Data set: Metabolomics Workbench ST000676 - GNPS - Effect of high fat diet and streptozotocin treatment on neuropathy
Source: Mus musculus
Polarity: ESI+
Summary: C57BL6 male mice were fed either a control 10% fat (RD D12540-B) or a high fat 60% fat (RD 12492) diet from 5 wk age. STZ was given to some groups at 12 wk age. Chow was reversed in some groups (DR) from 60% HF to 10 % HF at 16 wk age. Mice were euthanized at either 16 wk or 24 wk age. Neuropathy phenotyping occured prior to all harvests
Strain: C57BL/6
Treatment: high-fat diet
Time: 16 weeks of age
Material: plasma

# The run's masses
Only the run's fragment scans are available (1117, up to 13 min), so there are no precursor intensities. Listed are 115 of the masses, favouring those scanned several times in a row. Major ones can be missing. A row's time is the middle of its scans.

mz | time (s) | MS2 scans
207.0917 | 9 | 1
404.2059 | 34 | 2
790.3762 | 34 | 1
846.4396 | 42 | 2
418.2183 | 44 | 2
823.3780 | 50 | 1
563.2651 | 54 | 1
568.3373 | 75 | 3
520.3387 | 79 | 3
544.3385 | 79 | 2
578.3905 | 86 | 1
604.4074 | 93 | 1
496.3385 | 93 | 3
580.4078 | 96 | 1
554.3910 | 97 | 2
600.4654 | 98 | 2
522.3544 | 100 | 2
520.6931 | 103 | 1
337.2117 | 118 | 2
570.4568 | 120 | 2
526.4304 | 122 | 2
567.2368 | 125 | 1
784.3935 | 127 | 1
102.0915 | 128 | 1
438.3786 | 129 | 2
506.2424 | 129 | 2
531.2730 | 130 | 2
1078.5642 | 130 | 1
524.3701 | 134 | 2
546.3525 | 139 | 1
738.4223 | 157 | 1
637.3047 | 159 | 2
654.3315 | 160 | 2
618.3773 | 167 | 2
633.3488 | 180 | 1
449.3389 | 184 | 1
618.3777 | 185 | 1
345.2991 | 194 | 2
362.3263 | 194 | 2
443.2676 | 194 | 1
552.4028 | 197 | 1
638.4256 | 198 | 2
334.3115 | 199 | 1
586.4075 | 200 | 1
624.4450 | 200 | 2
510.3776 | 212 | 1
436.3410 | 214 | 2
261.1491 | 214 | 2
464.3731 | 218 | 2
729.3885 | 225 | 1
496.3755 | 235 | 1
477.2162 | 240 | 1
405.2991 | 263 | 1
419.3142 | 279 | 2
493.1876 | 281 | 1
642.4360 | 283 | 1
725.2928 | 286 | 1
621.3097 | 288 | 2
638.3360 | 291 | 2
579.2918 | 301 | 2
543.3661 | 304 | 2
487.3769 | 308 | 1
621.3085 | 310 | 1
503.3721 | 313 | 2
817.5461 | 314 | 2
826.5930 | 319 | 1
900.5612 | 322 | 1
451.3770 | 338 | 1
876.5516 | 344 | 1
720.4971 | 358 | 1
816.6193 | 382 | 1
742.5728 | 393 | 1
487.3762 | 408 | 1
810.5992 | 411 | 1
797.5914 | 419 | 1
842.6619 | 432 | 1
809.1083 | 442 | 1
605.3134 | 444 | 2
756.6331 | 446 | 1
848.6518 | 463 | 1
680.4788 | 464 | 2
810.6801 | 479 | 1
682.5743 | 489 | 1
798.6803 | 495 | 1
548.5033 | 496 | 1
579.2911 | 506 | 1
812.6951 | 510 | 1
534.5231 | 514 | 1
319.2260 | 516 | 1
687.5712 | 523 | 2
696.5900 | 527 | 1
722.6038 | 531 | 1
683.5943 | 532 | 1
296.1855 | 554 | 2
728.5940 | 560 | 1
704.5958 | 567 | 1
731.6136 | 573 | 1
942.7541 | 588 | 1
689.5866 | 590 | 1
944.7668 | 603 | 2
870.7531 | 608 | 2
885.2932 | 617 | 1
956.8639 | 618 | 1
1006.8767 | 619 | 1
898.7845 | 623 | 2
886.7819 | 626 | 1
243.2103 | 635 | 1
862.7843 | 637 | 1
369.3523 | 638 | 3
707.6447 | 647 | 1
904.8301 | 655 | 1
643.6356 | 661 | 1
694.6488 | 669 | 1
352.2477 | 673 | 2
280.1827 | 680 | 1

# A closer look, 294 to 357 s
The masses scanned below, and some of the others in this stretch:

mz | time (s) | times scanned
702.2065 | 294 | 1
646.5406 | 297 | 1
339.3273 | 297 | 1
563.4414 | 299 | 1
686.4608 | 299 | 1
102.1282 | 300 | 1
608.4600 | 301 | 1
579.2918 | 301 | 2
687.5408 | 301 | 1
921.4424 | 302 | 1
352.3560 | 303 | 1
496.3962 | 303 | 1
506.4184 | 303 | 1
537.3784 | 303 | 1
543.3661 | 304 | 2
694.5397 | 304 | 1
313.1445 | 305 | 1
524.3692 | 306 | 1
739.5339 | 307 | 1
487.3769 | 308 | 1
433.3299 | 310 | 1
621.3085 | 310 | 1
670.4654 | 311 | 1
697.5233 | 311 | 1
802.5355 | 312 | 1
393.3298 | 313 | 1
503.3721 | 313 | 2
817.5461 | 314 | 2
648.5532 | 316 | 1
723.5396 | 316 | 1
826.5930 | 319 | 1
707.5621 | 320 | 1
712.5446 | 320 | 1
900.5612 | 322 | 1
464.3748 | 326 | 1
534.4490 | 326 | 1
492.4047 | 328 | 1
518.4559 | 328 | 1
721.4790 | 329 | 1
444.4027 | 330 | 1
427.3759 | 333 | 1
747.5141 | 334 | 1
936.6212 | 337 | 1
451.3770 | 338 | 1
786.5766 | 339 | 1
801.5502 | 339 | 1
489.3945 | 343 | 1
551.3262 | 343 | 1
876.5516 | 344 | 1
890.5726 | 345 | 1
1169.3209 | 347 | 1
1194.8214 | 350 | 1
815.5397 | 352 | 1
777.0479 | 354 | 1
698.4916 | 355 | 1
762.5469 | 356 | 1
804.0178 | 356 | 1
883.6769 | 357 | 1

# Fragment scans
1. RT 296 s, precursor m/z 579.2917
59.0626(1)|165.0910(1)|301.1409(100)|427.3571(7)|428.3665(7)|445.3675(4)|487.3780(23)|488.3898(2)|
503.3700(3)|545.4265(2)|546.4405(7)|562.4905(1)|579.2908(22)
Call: Tentative composition C32H44NaO8+.
Assigned peaks: 579.2908: C32H44NaO8+ precursor | 301.1409: C16H22NaO4+

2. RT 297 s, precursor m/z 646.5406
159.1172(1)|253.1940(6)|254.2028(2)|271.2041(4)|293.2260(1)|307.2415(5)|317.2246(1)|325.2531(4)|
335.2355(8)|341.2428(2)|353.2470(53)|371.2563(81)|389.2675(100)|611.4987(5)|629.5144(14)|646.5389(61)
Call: Tentative composition C40H72NO5+.
Assigned peaks: 646.5389: C40H72NO5+ precursor | 629.5144: C40H69O5+ (loss of NH3) | 389.2675: C24H37O4+ | 353.2470: C24H33O2+ | 335.2355: C24H31O+ | 325.2531: C23H33O+ | 307.2415: C23H31+ | 271.2041: C19H27O+ | 253.1940: C19H25+

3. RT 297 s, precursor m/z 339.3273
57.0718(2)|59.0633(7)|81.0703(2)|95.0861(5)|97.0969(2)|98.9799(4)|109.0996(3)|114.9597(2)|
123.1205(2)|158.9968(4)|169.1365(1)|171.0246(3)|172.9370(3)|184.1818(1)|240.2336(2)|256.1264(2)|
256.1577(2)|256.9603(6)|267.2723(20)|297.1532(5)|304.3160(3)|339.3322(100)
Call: By mass alone: 95.0861 C7H11+, 81.0703 C6H9+. Formula: undetermined. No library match.

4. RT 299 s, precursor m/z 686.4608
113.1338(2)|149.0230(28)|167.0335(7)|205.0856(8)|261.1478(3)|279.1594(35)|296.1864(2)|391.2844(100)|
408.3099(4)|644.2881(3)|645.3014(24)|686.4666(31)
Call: Tentative composition C40H64NO8+. Another ion of the same compound would help confirm this.
Assigned peaks: 686.4666: C40H64NO8+ precursor | 391.2844: C24H39O4+ | 279.1594: C16H23O4+ | 205.0856: C12H13O3+ | 167.0335: C8H7O4+ | 149.0230: C8H5O3+

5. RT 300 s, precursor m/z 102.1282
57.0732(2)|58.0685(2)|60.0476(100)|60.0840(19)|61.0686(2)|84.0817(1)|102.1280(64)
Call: Tentative composition C6H16N+. Some main peaks are unassigned, so the spectrum may be mixed.

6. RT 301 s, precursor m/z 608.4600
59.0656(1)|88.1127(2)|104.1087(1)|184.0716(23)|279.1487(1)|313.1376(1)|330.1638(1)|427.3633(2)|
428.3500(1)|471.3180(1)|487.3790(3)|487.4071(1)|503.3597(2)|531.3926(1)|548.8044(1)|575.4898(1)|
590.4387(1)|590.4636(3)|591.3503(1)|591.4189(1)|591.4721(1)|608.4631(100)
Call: The ion is C32H67NO7P+. A better scan would help confirm this.

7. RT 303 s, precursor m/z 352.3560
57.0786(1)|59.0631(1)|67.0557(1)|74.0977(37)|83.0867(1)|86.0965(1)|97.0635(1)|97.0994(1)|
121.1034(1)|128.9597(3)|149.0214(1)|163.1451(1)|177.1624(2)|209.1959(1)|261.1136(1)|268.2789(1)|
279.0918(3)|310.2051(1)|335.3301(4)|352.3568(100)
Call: Losses from the precursor: NH3 to 335.3301. Candidate ion formulas, none certain: C23H46NO+, score 0.83. Top candidate: [M+H]+ of C23H45NO. Under C23H46NO+: fragments: 335.3301 C23H43O+, 74.0977 C4H12N+. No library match.

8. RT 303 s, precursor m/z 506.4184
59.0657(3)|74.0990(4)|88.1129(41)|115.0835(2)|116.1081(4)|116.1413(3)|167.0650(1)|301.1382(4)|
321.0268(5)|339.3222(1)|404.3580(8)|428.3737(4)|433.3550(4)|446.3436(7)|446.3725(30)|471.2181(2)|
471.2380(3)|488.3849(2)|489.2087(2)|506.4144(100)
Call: Losses from the precursor: C6H6 to 428.3737. By mass alone: 116.1081 C6H14NO+, 88.1129 C5H14N+. Candidate ion formulas, none certain: C31H56NO4+, score 0.42. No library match.

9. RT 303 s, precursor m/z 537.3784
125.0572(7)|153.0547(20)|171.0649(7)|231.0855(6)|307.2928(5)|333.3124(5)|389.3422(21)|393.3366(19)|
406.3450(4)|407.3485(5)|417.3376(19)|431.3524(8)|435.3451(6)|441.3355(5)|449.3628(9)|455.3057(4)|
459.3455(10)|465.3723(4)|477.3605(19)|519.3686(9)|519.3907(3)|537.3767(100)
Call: Losses from the precursor: H2O to 519.3686, C2H4O2 to 477.3605. Candidate ion formulas, none certain: C32H49N4O3+, score 0.10. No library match.

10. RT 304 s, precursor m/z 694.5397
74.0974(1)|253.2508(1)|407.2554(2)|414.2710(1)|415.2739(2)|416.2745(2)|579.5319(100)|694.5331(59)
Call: The ion is C37H77NO8P+.

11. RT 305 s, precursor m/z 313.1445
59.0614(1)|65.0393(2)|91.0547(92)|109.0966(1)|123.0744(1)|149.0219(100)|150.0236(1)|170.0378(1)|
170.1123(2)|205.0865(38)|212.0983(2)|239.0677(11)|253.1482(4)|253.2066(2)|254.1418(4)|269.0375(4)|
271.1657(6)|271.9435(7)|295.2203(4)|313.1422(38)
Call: The ion is C19H21O4+. A better scan would help confirm this.
Assigned peaks: 313.1422: C19H21O4+ precursor | 205.0865: C12H13O3+ (loss of C7H8O) | 91.0547: C7H7+

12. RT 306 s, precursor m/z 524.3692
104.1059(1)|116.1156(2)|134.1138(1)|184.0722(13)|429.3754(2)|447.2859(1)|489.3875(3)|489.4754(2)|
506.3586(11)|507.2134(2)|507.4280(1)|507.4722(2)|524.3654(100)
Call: Level 3: LPC 18:0 | C26H54NO7P | [M+H]+.
Assigned peaks: 524.3654: C26H55NO7P+ precursor | 506.3586: C26H53NO6P+ (loss of H2O) | 447.2859: C23H44O6P+ | 184.0722: C5H15NO4P+ | 104.1059: C5H14NO+

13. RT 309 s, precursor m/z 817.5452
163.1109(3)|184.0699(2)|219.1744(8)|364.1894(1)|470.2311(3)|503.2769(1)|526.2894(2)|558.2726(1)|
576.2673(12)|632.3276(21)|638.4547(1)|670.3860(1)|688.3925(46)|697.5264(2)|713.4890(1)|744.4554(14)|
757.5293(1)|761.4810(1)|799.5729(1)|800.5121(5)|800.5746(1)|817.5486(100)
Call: Tentative composition C48H73N4O7+. A better scan would help confirm this.
Assigned peaks: 817.5486: C48H73N4O7+ precursor | 744.4554: C44H62N3O7+ (loss of C4H11N) | 688.3925: C40H54N3O7+ (loss of C8H19N) | 576.2673: C32H38N3O7+ | 219.1744: C15H23O+ | 163.1109: C11H15O+

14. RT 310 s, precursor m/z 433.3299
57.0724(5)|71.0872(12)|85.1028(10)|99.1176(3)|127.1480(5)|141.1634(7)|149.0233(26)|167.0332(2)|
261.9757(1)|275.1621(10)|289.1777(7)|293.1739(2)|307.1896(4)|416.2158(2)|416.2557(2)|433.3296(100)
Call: Ion C27H45O4+, likely [M+H]+ of C27H44O4; structure open. Likely class: Benzene and substituted derivatives. A better scan would help confirm this.
Structure candidates for C27H44O4 [M+H]+, most likely first: 2-O-decyl 1-O-nonyl benzene-1,2-dicarboxylate, CCCCCCCCCCOC(=O)c1ccccc1C(=O)OCCCCCCCCC, p=0.13 | not listed, p=0.87
Assigned peaks: 433.3296: C27H45O4+ precursor | 307.1896: C18H27O4+ (loss of C9H18) | 293.1739: C17H25O4+ (loss of C10H20) | 167.0332: C8H7O4+ | 149.0233: C8H5O3+ | 141.1634: C10H21+ | 127.1480: C9H19+ | 99.1176: C7H15+

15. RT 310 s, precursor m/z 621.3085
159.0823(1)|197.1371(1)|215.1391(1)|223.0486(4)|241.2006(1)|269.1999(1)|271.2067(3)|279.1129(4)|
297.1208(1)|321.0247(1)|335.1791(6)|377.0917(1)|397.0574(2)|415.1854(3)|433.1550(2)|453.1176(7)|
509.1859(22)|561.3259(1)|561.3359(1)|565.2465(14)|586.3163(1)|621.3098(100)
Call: Ion C33H51O7P2+, likely [M+H]+ of C33H50O7P2; structure open. Likely class: Benzene and substituted derivatives.
Assigned peaks: 621.3098: C33H51O7P2+ precursor | 565.2465: C29H43O7P2+ (loss of C4H8) | 509.1859: C25H35O7P2+ (loss of C8H16) | 433.1550: C19H31O7P2+ (loss of C14H20) | 397.0574: C17H19O7P2+ | 271.2067: C19H27O+ | 223.0486: C4H17O6P2+

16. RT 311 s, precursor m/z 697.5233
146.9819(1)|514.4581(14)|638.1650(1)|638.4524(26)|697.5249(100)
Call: [M+Na]+ of SM 32:1;O2, C37H75N2O6P.
Assigned peaks: 697.5249: C37H75N2NaO6P+ precursor | 638.4524: C34H66NNaO6P+ (loss of C3H9N) | 514.4581: C32H61NNaO2+ (loss of C5H14NO4P)

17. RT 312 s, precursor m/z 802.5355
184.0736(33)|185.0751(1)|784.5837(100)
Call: Tentative composition C46H77NO8P+.

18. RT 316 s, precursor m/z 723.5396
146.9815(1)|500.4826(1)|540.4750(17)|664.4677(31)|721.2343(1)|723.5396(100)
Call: Ion C39H77N2NaO6P+, likely [M+Na]+ of C39H77N2O6P; structure open. Likely class: Sphingolipids.
Assigned peaks: 723.5396: C39H77N2NaO6P+ precursor | 664.4677: C36H68NNaO6P+ (loss of C3H9N)

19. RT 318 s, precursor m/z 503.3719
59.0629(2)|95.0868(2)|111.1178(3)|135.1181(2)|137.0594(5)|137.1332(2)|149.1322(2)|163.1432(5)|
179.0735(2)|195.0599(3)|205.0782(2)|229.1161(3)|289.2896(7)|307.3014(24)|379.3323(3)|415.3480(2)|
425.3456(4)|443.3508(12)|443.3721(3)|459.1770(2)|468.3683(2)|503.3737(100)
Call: Tentative composition C31H51O5+.
Assigned peaks: 503.3737: C31H51O5+ precursor | 443.3508: C29H47O3+ (loss of C2H4O2) | 307.3014: C21H39O+ (loss of C10H12O4) | 289.2896: C21H37+ | 149.1322: C11H17+ | 137.1332: C10H17+ | 137.0594: C8H9O2+ | 111.1178: C8H15+

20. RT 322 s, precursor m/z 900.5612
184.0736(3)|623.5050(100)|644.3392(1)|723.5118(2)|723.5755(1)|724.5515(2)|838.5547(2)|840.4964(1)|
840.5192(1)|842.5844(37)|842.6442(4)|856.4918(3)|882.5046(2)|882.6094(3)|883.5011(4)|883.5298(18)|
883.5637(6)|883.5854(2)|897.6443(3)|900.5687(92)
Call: Lipid: PI 38:6 (C47H79O13P, [M+NH4]+).
Assigned peaks: 900.5687: C47H83NO13P+ precursor | 883.5298: C47H80O13P+ (loss of NH3)

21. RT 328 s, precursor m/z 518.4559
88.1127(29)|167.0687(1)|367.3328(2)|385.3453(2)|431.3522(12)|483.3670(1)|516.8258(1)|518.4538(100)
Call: Candidate ion formulas, none certain: C33H60NO3+, score 0.77. Top candidate: [M+H]+ of C33H59NO3. Under C33H60NO3+: assigned product ions: 431.3522 C28H47O3+, 385.3453 C27H45O+, 88.1127 C5H14N+. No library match.

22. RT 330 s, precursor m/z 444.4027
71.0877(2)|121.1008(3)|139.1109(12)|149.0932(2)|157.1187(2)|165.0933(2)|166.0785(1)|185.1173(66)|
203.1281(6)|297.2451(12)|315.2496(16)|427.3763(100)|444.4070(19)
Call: Ion C26H54NO4+, likely [M+NH4]+ of C26H50O4; structure open. Likely class: Fatty Acyls.
Assigned peaks: 444.4070: C26H54NO4+ precursor | 427.3763: C26H51O4+ (loss of NH3) | 203.1281: C10H19O4+ | 185.1173: C10H17O3+ | 139.1109: C9H15O+

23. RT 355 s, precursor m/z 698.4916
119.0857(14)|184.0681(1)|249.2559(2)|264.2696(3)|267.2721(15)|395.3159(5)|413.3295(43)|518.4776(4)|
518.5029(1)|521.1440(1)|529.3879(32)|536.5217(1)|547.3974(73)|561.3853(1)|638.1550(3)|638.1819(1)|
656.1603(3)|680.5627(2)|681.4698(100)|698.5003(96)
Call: Tentative composition C42H68NO7+.
Assigned peaks: 698.5003: C42H68NO7+ precursor | 681.4698: C42H65O7+ (loss of NH3) | 547.3974: C33H55O6+ (loss of C9H13NO) | 529.3879: C33H53O5+ (loss of C9H15NO2) | 395.3159: C24H43O4+ | 119.0857: C9H11+

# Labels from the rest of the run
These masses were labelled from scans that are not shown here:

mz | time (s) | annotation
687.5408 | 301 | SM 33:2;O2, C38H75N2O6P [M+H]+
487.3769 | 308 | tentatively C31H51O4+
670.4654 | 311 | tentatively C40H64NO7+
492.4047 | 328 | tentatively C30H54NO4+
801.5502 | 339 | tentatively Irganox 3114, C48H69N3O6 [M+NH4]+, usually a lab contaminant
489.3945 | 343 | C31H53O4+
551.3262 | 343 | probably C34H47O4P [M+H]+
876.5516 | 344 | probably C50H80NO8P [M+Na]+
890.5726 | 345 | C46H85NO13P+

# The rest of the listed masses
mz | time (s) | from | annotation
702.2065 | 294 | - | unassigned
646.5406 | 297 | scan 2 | tentatively C40H72NO5+
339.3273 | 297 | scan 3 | unassigned
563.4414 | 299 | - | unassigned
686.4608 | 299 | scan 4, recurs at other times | tentatively C40H64NO8+ (perhaps background, or a peak's tail)
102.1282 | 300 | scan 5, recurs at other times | tentatively C6H16N+ (the spectrum may be mixed) (perhaps background, or a peak's tail)
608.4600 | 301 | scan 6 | probably C32H67NO7P+
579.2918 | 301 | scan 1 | tentatively C32H44NaO8+
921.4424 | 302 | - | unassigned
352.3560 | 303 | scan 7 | unassigned
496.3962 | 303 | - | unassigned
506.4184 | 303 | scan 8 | unassigned
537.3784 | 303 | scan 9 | unassigned
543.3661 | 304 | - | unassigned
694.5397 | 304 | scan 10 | probably C37H77NO8P+
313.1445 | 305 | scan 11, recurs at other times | probably C19H21O4+ (perhaps background, or a peak's tail)
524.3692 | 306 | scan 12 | LPC 18:0, C26H54NO7P [M+H]+
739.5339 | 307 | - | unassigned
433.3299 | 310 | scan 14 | probably C27H44O4 [M+H]+
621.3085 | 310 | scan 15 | probably C33H50O7P2 [M+H]+
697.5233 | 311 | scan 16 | SM 32:1;O2, C37H75N2O6P [M+Na]+
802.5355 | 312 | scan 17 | tentatively C46H77NO8P+
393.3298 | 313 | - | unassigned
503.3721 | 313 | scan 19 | tentatively C31H51O5+
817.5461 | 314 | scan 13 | tentatively C48H73N4O7+
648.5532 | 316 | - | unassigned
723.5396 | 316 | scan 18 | probably C39H77N2O6P [M+Na]+
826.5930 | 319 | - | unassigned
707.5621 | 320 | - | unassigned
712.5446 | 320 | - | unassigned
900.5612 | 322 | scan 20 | PI 38:6, C47H79O13P [M+NH4]+
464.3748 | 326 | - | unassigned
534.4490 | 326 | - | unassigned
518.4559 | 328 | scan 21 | unassigned
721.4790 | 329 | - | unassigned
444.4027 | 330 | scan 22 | probably C26H50O4 [M+NH4]+
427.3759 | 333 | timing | probably [M+H]+ of the molecule that gives 444.4027 (C26H50O4)
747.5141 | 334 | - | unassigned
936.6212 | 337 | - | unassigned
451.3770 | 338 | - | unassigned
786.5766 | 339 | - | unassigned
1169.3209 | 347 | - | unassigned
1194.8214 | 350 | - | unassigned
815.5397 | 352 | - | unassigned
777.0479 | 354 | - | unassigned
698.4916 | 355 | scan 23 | tentatively C42H68NO7+
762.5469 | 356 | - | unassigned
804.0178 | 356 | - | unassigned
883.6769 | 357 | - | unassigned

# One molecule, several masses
- At 330 s, 2 masses probably come from one molecule, C26H50O4: 444.4027 [M+NH4]+ and 427.3759 [M+H]+.